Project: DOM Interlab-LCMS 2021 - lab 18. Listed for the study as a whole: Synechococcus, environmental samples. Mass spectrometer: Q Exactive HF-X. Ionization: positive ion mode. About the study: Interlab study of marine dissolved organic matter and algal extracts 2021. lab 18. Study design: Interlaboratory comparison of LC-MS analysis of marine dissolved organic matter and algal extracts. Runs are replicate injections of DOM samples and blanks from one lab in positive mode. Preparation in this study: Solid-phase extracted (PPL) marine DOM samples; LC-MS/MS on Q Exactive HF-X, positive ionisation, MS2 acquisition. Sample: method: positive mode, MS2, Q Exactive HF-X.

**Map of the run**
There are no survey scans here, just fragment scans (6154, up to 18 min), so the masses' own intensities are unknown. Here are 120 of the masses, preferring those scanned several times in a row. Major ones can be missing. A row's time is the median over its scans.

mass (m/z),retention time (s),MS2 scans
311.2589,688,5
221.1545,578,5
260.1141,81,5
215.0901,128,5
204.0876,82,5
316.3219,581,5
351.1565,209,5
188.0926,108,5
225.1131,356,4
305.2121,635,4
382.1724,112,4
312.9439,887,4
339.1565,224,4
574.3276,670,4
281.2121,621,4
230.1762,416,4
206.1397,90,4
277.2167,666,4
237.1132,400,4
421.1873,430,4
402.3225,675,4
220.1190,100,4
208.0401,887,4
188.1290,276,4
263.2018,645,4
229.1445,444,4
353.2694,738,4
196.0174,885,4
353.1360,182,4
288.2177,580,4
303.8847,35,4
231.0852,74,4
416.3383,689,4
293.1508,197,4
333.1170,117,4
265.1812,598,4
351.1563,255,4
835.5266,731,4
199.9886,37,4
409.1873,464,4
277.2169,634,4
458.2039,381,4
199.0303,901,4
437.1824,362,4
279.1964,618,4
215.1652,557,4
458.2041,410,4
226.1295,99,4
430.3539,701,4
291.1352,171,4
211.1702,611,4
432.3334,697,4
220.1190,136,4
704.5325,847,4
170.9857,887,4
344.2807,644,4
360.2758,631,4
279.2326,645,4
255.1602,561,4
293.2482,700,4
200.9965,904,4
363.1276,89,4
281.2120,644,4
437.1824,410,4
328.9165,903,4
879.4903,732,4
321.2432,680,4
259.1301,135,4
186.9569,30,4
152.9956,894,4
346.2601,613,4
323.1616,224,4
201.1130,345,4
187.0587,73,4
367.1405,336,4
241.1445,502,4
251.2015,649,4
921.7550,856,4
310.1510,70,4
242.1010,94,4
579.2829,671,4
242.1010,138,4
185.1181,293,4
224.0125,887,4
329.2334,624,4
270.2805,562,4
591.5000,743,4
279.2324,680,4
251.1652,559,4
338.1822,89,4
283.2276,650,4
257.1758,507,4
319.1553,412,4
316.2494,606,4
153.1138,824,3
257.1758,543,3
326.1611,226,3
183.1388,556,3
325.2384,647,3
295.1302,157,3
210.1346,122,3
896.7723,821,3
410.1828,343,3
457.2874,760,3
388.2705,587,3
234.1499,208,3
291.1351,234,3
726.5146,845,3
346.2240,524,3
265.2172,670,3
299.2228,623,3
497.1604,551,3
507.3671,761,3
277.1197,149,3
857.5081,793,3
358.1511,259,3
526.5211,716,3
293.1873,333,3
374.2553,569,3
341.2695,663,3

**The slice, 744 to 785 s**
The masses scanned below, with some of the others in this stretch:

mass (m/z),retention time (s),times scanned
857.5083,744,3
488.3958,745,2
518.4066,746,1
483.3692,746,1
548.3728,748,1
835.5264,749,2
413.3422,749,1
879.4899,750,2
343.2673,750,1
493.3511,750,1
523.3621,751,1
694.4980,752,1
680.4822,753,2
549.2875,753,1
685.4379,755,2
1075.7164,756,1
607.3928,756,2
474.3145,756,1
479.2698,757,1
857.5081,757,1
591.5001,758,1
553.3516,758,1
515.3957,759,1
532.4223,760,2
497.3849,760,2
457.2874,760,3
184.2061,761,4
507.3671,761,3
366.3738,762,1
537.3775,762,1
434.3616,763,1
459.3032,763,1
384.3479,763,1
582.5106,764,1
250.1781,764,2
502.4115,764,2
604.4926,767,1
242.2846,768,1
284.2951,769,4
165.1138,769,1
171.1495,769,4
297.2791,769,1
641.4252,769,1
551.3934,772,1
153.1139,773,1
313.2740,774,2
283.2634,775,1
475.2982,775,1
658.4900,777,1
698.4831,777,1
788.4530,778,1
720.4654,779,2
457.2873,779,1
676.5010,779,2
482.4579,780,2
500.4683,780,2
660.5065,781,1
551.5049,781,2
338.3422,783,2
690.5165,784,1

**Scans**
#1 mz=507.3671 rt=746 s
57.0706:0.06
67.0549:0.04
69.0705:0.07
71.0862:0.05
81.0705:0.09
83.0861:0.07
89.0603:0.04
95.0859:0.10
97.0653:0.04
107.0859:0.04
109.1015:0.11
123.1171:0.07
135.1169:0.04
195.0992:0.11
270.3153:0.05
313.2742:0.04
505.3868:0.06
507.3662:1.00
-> C28H52NaO6+; most likely C28H52O6 as [M+Na]+. No structure assigned. Likely class: Glycerolipids.
Peaks: 57.0706 = C4H9+; 67.0549 = C5H7+; 69.0705 = C5H9+; 71.0862 = C5H11+; 81.0705 = C6H9+; 83.0861 = C6H11+; 95.0859 = C7H11+; 97.0653 = C6H9O+; 107.0859 = C8H11+; 109.1015 = C8H13+; 123.1171 = C9H15+; 135.1169 = C10H15+; 195.0992 = C9H16NaO3+; 313.2742 = C19H37O3+ (loss of C9H15NaO3); 507.3662 = C28H52NaO6+ precursor

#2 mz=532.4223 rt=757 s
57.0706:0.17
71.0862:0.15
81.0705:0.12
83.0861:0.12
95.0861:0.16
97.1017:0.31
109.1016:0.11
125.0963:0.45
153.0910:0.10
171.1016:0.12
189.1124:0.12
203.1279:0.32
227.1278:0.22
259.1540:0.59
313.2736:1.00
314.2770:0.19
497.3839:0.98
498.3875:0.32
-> C29H58NO7+; most likely C29H54O7 as [M+NH4]+. No structure assigned. Likely class: Glycerolipids.
Chance of each structure for C29H54O7 [M+NH4]+: CCCCCCCCCCCCCCCC(=O)OCC(CO)OC(=O)CCCCCCCC(=O)OC (in silico) (5%); CCCCCCCCCCCCCCCC(=O)OC(CO)COC(=O)CCCCCCCC(=O)OC (in silico) (5%); none of these (90%)
Peaks: 57.0706 = C4H9+; 71.0862 = C5H11+; 81.0705 = C6H9+; 83.0861 = C6H11+; 95.0861 = C7H11+; 97.1017 = C7H13+; 109.1016 = C8H13+; 125.0963 = C8H13O+; 153.0910 = C9H13O2+; 171.1016 = C9H15O3+; 189.1124 = C9H17O4+; 203.1279 = C10H19O4+; 227.1278 = C12H19O4+; 259.1540 = C13H23O5+; 313.2736 = C19H37O3+; 497.3839 = C29H53O6+ (loss of H2O + NH3)

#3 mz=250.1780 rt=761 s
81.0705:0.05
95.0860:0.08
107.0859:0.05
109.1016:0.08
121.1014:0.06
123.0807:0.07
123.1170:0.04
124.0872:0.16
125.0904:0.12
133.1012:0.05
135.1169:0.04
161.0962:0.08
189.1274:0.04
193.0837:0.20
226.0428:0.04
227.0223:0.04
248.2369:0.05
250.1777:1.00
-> Composition C13H25NNaO2+; not identified further. Another ion of the same compound would help confirm this.
Peaks: 81.0705 = C6H9+ (loss of C7H16NNaO2); 95.0860 = C7H11+ (loss of C6H14NNaO2); 107.0859 = C8H11+; 109.1016 = C8H13+ (loss of C5H12NNaO2); 123.0807 = C8H11O+; 123.1170 = C9H15+ (loss of C4H10NNaO2); 133.1012 = C10H13+; 135.1169 = C10H15+; 250.1777 = C13H25NNaO2+ precursor

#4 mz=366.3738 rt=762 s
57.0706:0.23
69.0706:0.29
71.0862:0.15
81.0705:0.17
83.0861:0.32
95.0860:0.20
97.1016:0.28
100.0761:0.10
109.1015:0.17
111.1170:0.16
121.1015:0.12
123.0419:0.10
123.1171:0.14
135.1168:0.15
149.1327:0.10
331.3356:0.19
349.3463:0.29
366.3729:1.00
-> C24H48NO+; most likely C24H47NO as [M+H]+. No structure assigned.
Peaks: 57.0706 = C4H9+; 69.0706 = C5H9+; 71.0862 = C5H11+; 81.0705 = C6H9+; 83.0861 = C6H11+; 95.0860 = C7H11+; 97.1016 = C7H13+; 100.0761 = C5H10NO+; 109.1015 = C8H13+; 111.1170 = C8H15+; 123.1171 = C9H15+; 135.1168 = C10H15+; 149.1327 = C11H17+; 331.3356 = C24H43+ (loss of H2O + NH3); 349.3463 = C24H45O+ (loss of NH3); 366.3729 = C24H48NO+ precursor

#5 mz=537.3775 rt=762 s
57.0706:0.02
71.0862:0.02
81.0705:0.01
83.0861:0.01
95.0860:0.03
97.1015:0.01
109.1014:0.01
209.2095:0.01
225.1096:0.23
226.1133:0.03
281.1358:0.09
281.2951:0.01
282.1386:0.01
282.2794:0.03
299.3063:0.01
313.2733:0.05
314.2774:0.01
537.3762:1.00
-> Appears at about the same time as scan 2, and together they fit one molecule, C29H54O7, as [M+NH4]+ there and [M+Na]+ here. That would make the ion C29H54NaO7+.
Peaks: 57.0706 = C4H9+; 71.0862 = C5H11+; 81.0705 = C6H9+; 83.0861 = C6H11+; 95.0860 = C7H11+; 97.1015 = C7H13+; 109.1014 = C8H13+; 225.1096 = C10H18NaO4+; 281.1358 = C13H22NaO5+; 313.2733 = C19H37O3+; 537.3762 = C29H54NaO7+ precursor

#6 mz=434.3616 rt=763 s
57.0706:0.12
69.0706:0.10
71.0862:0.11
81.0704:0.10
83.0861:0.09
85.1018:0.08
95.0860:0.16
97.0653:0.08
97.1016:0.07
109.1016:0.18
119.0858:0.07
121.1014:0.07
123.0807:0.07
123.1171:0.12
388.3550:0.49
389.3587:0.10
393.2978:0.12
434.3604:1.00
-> Composition C25H49NNaO3+; not identified further. Another ion of the same compound would help confirm this.
Peaks: 57.0706 = C4H9+; 69.0706 = C5H9+; 71.0862 = C5H11+; 81.0704 = C6H9+; 83.0861 = C6H11+; 85.1018 = C6H13+; 95.0860 = C7H11+; 97.0653 = C6H9O+; 97.1016 = C7H13+; 109.1016 = C8H13+; 119.0858 = C9H11+; 123.0807 = C8H11O+; 123.1171 = C9H15+; 388.3550 = C24H47NNaO+ (loss of CH2O2); 434.3604 = C25H49NNaO3+ precursor

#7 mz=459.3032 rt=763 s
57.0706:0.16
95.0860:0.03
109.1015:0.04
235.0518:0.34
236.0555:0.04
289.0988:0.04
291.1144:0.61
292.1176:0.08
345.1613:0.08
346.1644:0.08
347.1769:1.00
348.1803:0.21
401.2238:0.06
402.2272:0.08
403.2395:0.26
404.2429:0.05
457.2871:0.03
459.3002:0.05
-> C28H44O3P+; most likely C28H43O3P as [M+H]+. No structure assigned.
Chance of each structure for C28H43O3P [M+H]+: bis(2,4-ditert-butylphenyl) hydrogen phosphite, CC(C)(C)c1ccc(OP(O)Oc2ccc(C(C)(C)C)cc2C(C)(C)C)c(C(C)(C)C)c1 (49%); bis(3,5-ditert-butylphenyl) hydrogen phosphite, CC(C)(C)c1cc(OP(O)Oc2cc(C(C)(C)C)cc(C(C)(C)C)c2)cc(C(C)(C)C)c1 (3%); bis(3,4-ditert-butylphenyl) hydrogen phosphite, CC(C)(C)c1ccc(OP(O)Oc2ccc(C(C)(C)C)c(C(C)(C)C)c2)cc1C(C)(C)C (3%); none of these (45%)
Peaks: 57.0706 = C4H9+; 235.0518 = C12H12O3P+; 289.0988 = C16H18O3P+ (loss of C12H26); 291.1144 = C16H20O3P+ (loss of C12H24); 345.1613 = C20H26O3P+ (loss of C8H18); 347.1769 = C20H28O3P+ (loss of C8H16); 401.2238 = C24H34O3P+ (loss of C4H10); 403.2395 = C24H36O3P+ (loss of C4H8); 459.3002 = C28H44O3P+ precursor

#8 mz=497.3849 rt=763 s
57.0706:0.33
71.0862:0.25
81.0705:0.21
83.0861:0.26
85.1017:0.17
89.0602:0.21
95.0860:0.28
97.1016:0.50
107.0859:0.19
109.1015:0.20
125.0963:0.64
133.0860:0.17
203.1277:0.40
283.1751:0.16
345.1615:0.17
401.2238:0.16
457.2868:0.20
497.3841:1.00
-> Elutes with scan 2, and together they fit one molecule, C29H54O7, as [M+NH4]+ there and [M+H-H2O]+ here. That would make the ion C29H53O6+.
Peaks: 57.0706 = C4H9+; 71.0862 = C5H11+; 81.0705 = C6H9+; 83.0861 = C6H11+; 85.1017 = C6H13+; 95.0860 = C7H11+; 97.1016 = C7H13+; 107.0859 = C8H11+; 109.1015 = C8H13+; 125.0963 = C8H13O+; 203.1277 = C10H19O4+; 497.3841 = C29H53O6+ precursor

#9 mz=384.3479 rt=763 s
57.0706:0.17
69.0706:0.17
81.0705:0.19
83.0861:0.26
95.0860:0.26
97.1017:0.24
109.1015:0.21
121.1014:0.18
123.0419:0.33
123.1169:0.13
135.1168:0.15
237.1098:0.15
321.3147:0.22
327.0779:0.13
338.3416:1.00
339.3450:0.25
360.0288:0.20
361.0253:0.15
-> Composition C23H46NO3+; not identified further.
Peaks: 57.0706 = C4H9+; 69.0706 = C5H9+; 81.0705 = C6H9+; 83.0861 = C6H11+; 95.0860 = C7H11+; 97.1017 = C7H13+; 109.1015 = C8H13+; 123.1169 = C9H15+; 135.1168 = C10H15+; 321.3147 = C22H41O+ (loss of CH5NO2); 338.3416 = C22H44NO+ (loss of CH2O2)

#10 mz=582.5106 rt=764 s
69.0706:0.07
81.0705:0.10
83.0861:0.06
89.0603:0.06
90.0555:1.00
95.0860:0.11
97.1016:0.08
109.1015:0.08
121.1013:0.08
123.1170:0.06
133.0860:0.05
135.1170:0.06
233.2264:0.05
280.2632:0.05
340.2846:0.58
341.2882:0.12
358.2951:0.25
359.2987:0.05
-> C35H68NO5+; most likely C35H67NO5 as [M+H]+. No structure assigned.
Chance of each structure for C35H67NO5 [M+H]+: COC(=O)CNC(=O)CC(CCCCCCCCCCCC(C)C)OC(=O)CCCCCCCCCCCC(C)C (in silico) (20%); none of these (80%)
Peaks: 69.0706 = C5H9+; 81.0705 = C6H9+; 83.0861 = C6H11+; 90.0555 = C3H8NO2+; 95.0860 = C7H11+; 97.1016 = C7H13+; 109.1015 = C8H13+; 123.1170 = C9H15+; 135.1170 = C10H15+; 233.2264 = C17H29+; 280.2632 = C18H34NO+; 340.2846 = C20H38NO3+; 358.2951 = C20H40NO4+

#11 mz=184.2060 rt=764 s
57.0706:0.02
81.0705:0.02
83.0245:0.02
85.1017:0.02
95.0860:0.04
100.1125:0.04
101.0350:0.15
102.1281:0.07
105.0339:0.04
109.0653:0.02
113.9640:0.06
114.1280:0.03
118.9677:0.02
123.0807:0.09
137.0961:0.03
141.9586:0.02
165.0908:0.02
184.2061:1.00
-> Best ion formula, uncertain: C12H26N+.

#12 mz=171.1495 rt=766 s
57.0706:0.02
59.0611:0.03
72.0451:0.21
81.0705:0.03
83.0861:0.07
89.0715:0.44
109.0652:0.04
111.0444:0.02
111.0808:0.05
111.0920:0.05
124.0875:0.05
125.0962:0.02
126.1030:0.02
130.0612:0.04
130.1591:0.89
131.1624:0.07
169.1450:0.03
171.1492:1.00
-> C9H19N2O+; most likely C9H18N2O as [M+H]+. No structure assigned.

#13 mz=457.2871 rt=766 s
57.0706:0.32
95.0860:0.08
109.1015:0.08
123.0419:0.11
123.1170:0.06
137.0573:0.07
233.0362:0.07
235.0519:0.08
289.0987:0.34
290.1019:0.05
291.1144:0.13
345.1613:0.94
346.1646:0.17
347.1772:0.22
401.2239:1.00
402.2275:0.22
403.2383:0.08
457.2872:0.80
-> Precursor loses C4H8 to 401.2239. Small ions: 123.1170 C9H15+, 109.1015 C8H13+, 95.0860 C7H11+, 57.0706 C4H9+. Candidate ion formulas, none certain: C30H37N2O2+ 0.25.

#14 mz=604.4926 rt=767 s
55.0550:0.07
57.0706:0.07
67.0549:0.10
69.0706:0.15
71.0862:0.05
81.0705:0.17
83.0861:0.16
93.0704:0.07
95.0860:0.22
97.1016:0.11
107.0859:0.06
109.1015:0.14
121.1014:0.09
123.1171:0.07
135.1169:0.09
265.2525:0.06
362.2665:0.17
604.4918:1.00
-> Elutes with scan 10, and together they fit one molecule, C35H67NO5, as [M+H]+ there and [M+Na]+ here. So this ion is probably C35H67NNaO5+.
Peaks: 55.0550 = C4H7+; 57.0706 = C4H9+; 67.0549 = C5H7+; 69.0706 = C5H9+; 71.0862 = C5H11+; 81.0705 = C6H9+; 83.0861 = C6H11+; 93.0704 = C7H9+; 95.0860 = C7H11+; 97.1016 = C7H13+; 107.0859 = C8H11+; 109.1015 = C8H13+; 123.1171 = C9H15+; 135.1169 = C10H15+; 265.2525 = C18H33O+; 362.2665 = C20H37NNaO3+; 604.4918 = C35H67NNaO5+ precursor

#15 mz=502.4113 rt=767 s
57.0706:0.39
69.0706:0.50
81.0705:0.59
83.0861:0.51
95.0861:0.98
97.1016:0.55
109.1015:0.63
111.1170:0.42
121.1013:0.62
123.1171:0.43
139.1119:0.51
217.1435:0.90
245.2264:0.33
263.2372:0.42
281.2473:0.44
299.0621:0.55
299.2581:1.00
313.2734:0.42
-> This mass peaks at the same time as that of scan 1, and together they fit one molecule, C28H52O6, as [M+Na]+ there and [M+NH4]+ here. Going by this scan only: Small ions: 123.1171 C9H15+, 111.1170 C8H15+, 109.1015 C8H13+, 97.1016 C7H13+, 95.0861 C7H11+, 83.0861 C6H11+, 81.0705 C6H9+, 69.0706 C5H9+, 57.0706 C4H9+.

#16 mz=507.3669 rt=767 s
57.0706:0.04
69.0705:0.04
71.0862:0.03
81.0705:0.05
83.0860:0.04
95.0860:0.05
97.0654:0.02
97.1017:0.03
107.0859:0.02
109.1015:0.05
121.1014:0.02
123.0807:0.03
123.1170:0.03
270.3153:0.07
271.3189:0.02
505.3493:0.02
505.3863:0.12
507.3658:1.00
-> Best ion formula, uncertain: C28H52NaO6+. Another ion of the same compound would help confirm this.
Peaks: 57.0706 = C4H9+; 69.0705 = C5H9+; 71.0862 = C5H11+; 81.0705 = C6H9+; 83.0860 = C6H11+; 95.0860 = C7H11+; 97.0654 = C6H9O+; 97.1017 = C7H13+; 107.0859 = C8H11+; 109.1015 = C8H13+; 123.0807 = C8H11O+; 123.1170 = C9H15+; 507.3658 = C28H52NaO6+ precursor

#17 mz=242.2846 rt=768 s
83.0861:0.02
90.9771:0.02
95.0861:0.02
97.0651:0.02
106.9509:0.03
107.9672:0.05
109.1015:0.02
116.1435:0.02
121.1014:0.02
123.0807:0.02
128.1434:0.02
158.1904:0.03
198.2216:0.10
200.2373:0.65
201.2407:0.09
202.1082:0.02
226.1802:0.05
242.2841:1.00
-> Composition C16H36N+; not identified further.
Peaks: 158.1904 = C10H24N+ (loss of C6H12); 198.2216 = C13H28N+ (loss of C3H8); 200.2373 = C13H30N+ (loss of C3H6); 242.2841 = C16H36N+ precursor

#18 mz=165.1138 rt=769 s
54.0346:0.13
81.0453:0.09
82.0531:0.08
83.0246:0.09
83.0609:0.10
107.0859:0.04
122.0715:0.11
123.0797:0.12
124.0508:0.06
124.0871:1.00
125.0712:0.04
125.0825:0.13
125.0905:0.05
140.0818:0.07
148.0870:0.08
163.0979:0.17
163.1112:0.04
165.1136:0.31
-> Composition C8H13N4+; not identified further.
Peaks: 54.0346 = C3H4N+ (loss of C5H9N3); 81.0453 = C4H5N2+ (loss of C4H8N2); 83.0609 = C4H7N2+ (loss of C4H6N2); 122.0715 = C6H8N3+ (loss of C2H5N); 123.0797 = C6H9N3+•; 124.0871 = C6H10N3+ (loss of C2H3N); 125.0825 = C5H9N4+ (loss of C3H4); 148.0870 = C8H10N3+ (loss of NH3); 165.1136 = C8H13N4+ precursor

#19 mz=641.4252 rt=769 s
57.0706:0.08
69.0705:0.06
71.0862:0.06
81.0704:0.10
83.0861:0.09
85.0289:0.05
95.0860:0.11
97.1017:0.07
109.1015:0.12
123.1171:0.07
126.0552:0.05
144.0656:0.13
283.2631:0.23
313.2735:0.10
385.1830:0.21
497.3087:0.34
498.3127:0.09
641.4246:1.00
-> Small ions: 144.0656 C6H10NO3+, 123.1171 C9H15+, 109.1015 C8H13+, 97.1017 C7H13+, 95.0860 C7H11+, 85.0289 C4H5O2+, 83.0861 C6H11+, 81.0704 C6H9+, 71.0862 C5H11+, 69.0705 C5H9+, 57.0706 C4H9+. Candidate ion formulas, none certain: C30H61N2O12+ 0.10.

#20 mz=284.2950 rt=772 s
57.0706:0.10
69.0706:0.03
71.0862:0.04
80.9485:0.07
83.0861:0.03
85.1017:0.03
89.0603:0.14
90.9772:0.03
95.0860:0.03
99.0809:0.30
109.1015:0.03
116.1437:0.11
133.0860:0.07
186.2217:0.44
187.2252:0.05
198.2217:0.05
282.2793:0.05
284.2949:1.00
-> C18H38NO+; most likely C18H37NO as [M+H]+. No structure assigned.
Peaks: 57.0706 = C4H9+; 69.0706 = C5H9+; 71.0862 = C5H11+; 83.0861 = C6H11+; 85.1017 = C6H13+ (loss of C12H25NO); 95.0860 = C7H11+; 99.0809 = C6H11O+ (loss of C12H27N); 109.1015 = C8H13+; 116.1437 = C7H18N+ (loss of C11H20O); 186.2217 = C12H28N+ (loss of C6H10O); 198.2217 = C13H28N+ (loss of C5H10O); 284.2949 = C18H38NO+ precursor

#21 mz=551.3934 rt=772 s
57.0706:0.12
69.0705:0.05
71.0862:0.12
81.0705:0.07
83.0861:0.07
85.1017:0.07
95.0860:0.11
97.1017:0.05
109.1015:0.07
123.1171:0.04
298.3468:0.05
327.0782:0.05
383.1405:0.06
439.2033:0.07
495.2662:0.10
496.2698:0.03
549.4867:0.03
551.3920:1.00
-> Best ion formula, uncertain: C30H56NaO7+. Another ion of the same compound would help confirm this.
Peaks: 57.0706 = C4H9+; 69.0705 = C5H9+; 71.0862 = C5H11+; 81.0705 = C6H9+; 83.0861 = C6H11+; 85.1017 = C6H13+; 95.0860 = C7H11+; 97.1017 = C7H13+; 109.1015 = C8H13+; 123.1171 = C9H15+; 551.3920 = C30H56NaO7+ precursor

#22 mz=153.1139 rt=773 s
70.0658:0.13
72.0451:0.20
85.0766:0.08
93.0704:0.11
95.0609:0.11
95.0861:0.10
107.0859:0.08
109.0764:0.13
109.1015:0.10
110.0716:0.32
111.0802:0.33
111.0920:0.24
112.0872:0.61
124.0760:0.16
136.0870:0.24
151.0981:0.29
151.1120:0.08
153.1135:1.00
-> Composition C7H13N4+; not identified further.
Peaks: 70.0658 = C4H8N+ (loss of C3H5N3); 85.0766 = C4H9N2+ (loss of C3H4N2); 95.0609 = C5H7N2+ (loss of C2H6N2); 109.0764 = C6H9N2+ (loss of CH4N2); 110.0716 = C5H8N3+ (loss of C2H5N); 111.0920 = C6H11N2+ (loss of CH2N2); 112.0872 = C5H10N3+ (loss of C2H3N); 136.0870 = C7H10N3+ (loss of NH3); 153.1135 = C7H13N4+ precursor

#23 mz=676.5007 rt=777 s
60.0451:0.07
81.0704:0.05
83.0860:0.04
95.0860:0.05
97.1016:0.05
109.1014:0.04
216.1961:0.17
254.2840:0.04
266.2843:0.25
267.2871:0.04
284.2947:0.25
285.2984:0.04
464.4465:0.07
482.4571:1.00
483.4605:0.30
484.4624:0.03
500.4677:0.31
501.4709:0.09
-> C36H70NO10+; most likely C36H69NO10 as [M+H]+. No structure assigned.
Chance of each structure for C36H69NO10 [M+H]+: CCCCCCCCCCCCCCCC(O)C(COC1OC(C(=O)O)C(O)C(O)C1O)NC(=O)C(O)CCCCCCCCCC (in silico) (19%); none of these (81%)
Peaks: 60.0451 = C2H6NO+; 81.0704 = C6H9+; 95.0860 = C7H11+; 97.1016 = C7H13+; 109.1014 = C8H13+; 216.1961 = C12H26NO2+; 254.2840 = C17H36N+; 266.2843 = C18H36N+; 284.2947 = C18H38NO+; 464.4465 = C30H58NO2+; 482.4571 = C30H60NO3+ (loss of C6H10O7); 500.4677 = C30H62NO4+ (loss of C6H8O6)

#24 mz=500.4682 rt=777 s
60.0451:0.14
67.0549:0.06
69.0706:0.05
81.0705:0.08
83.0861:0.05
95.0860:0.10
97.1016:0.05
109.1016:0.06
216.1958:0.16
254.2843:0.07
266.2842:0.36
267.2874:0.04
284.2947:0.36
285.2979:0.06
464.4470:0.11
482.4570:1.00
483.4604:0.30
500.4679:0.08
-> Composition C30H62NO4+; not identified further. Likely class: Sphingolipids.
Peaks: 60.0451 = C2H6NO+; 67.0549 = C5H7+; 69.0706 = C5H9+; 81.0705 = C6H9+; 83.0861 = C6H11+; 95.0860 = C7H11+; 97.1016 = C7H13+; 109.1016 = C8H13+; 216.1958 = C12H26NO2+; 254.2843 = C17H36N+; 266.2842 = C18H36N+; 284.2947 = C18H38NO+; 464.4470 = C30H58NO2+ (loss of 2 H2O); 482.4570 = C30H60NO3+ (loss of H2O); 500.4679 = C30H62NO4+ precursor

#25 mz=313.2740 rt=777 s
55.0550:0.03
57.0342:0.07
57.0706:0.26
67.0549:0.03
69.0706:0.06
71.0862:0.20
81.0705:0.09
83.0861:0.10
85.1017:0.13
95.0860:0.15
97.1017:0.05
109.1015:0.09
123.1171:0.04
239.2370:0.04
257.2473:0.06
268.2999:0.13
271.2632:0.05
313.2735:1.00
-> Composition C19H37O3+; not identified further.
Peaks: 55.0550 = C4H7+; 57.0342 = C3H5O+; 57.0706 = C4H9+; 67.0549 = C5H7+; 69.0706 = C5H9+; 71.0862 = C5H11+; 81.0705 = C6H9+; 83.0861 = C6H11+; 85.1017 = C6H13+; 95.0860 = C7H11+; 97.1017 = C7H13+; 109.1015 = C8H13+; 123.1171 = C9H15+ (loss of C10H22O3); 239.2370 = C16H31O+ (loss of C3H6O2); 257.2473 = C16H33O2+ (loss of C3H4O); 271.2632 = C17H35O2+ (loss of C2H2O); 313.2735 = C19H37O3+ precursor

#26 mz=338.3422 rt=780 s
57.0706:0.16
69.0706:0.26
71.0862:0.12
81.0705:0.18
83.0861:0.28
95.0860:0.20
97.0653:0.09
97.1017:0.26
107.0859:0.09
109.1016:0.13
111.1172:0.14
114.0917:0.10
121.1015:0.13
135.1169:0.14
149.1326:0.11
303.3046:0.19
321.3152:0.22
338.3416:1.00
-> C22H44NO+; most likely C22H43NO as [M+H]+. No structure assigned.
Peaks: 57.0706 = C4H9+; 69.0706 = C5H9+; 71.0862 = C5H11+; 81.0705 = C6H9+; 83.0861 = C6H11+; 95.0860 = C7H11+; 97.0653 = C6H9O+; 97.1017 = C7H13+; 107.0859 = C8H11+; 109.1016 = C8H13+; 111.1172 = C8H15+; 114.0917 = C6H12NO+; 135.1169 = C10H15+; 149.1326 = C11H17+; 303.3046 = C22H39+ (loss of H2O + NH3); 321.3152 = C22H41O+ (loss of NH3); 338.3416 = C22H44NO+ precursor

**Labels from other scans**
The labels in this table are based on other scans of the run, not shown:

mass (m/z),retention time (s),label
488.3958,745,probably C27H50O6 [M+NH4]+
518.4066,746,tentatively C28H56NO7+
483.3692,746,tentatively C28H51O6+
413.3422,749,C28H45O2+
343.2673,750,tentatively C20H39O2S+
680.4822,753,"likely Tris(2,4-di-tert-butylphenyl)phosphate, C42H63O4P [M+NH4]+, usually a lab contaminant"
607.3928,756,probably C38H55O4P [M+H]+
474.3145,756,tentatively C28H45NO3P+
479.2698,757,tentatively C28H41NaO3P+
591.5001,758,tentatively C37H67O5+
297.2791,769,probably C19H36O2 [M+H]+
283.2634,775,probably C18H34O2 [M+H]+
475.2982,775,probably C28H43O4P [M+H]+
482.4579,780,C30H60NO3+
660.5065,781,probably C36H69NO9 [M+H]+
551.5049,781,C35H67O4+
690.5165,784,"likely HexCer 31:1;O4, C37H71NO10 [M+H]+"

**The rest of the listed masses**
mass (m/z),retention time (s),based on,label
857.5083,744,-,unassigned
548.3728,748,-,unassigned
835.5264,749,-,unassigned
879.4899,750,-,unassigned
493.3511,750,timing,probably [M+Na]+ of the molecule that gives 488.3958 (C27H50O6)
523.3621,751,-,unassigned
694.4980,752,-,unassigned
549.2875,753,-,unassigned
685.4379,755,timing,"probably [M+Na]+ of the molecule that gives 680.4822 (likely Tris(2,4-di-tert-butylphenyl)phosphate), usually a lab contaminant"
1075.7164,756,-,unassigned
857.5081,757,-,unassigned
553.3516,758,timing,probably [M+K]+ of the molecule that gives 532.4223 (C29H54O7)
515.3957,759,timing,probably [M+H]+ of the molecule that gives 532.4223 (C29H54O7)
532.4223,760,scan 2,probably C29H54O7 [M+NH4]+
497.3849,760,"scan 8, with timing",probably [M+H-H2O]+ of the molecule that gives 532.4223 (C29H54O7)
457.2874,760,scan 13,unassigned
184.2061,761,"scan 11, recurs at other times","tentatively C12H26N+ (perhaps background, or a peak's tail)"
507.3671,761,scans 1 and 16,probably C28H52O6 [M+Na]+
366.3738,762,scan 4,probably C24H47NO [M+H]+
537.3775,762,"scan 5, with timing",probably [M+Na]+ of the molecule that gives 532.4223 (C29H54O7)
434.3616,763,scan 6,probably C25H49NNaO3+
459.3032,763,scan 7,probably C28H43O3P [M+H]+
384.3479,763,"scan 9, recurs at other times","C23H46NO3+ (perhaps background, or a peak's tail)"
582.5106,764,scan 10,probably C35H67NO5 [M+H]+
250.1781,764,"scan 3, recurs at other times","probably C13H25NNaO2+ (perhaps background, or a peak's tail)"
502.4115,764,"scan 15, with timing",probably [M+NH4]+ of the molecule that gives 507.3671 (C28H52O6)
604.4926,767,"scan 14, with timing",probably [M+Na]+ of the molecule that gives 582.5106 (C35H67NO5)
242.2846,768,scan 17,C16H36N+
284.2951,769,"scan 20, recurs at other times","probably C18H37NO [M+H]+ (perhaps background, or a peak's tail)"
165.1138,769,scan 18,C8H13N4+
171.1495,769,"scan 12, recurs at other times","probably C9H18N2O [M+H]+ (perhaps background, or a peak's tail)"
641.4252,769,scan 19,unassigned
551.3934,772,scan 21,tentatively C30H56NaO7+
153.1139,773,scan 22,C7H13N4+
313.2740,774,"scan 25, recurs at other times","C19H37O3+ (perhaps background, or a peak's tail)"
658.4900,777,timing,probably [M+H-H2O]+ of the molecule that gives 676.5010 (C36H69NO10)
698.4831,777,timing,probably [M+Na]+ of the molecule that gives 676.5010 (C36H69NO10)
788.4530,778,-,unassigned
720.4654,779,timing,probably [M+2Na-H]+ of the molecule that gives 676.5010 (C36H69NO10)
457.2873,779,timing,probably [M+H-H2O]+ of the molecule that gives 475.2982 (C28H43O4P)
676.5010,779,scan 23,probably C36H69NO10 [M+H]+
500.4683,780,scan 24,C30H62NO4+
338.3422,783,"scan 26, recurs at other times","probably C22H43NO [M+H]+ (perhaps background, or a peak's tail)"

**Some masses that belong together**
- At 745 s, 2 masses probably come from one molecule, C27H50O6: 488.3958 [M+NH4]+ and 493.3511 [M+Na]+.
- At 753 s, 2 masses probably come from one molecule, likely Tris(2,4-di-tert-butylphenyl)phosphate (C42H63O4P), usually a lab contaminant: 680.4822 [M+NH4]+ and 685.4379 [M+Na]+.
- At 760 s, 5 masses probably come from one molecule, C29H54O7: 532.4223 [M+NH4]+, 515.3957 [M+H]+, 537.3775 [M+Na]+, 553.3516 [M+K]+ and 497.3849 [M+H-H2O]+.
- At 761 s, 2 masses probably come from one molecule, C28H52O6: 507.3671 [M+Na]+ and 502.4115 [M+NH4]+.
- At 764 s, 2 masses probably come from one molecule, C35H67NO5: 582.5106 [M+H]+ and 604.4926 [M+Na]+.
- At 775 s, 2 masses probably come from one molecule, C28H43O4P: 475.2982 [M+H]+ and 457.2873 [M+H-H2O]+.
- At 779 s, 4 masses probably come from one molecule, C36H69NO10: 676.5010 [M+H]+, 698.4831 [M+Na]+, 658.4900 [M+H-H2O]+ and 720.4654 [M+2Na-H]+.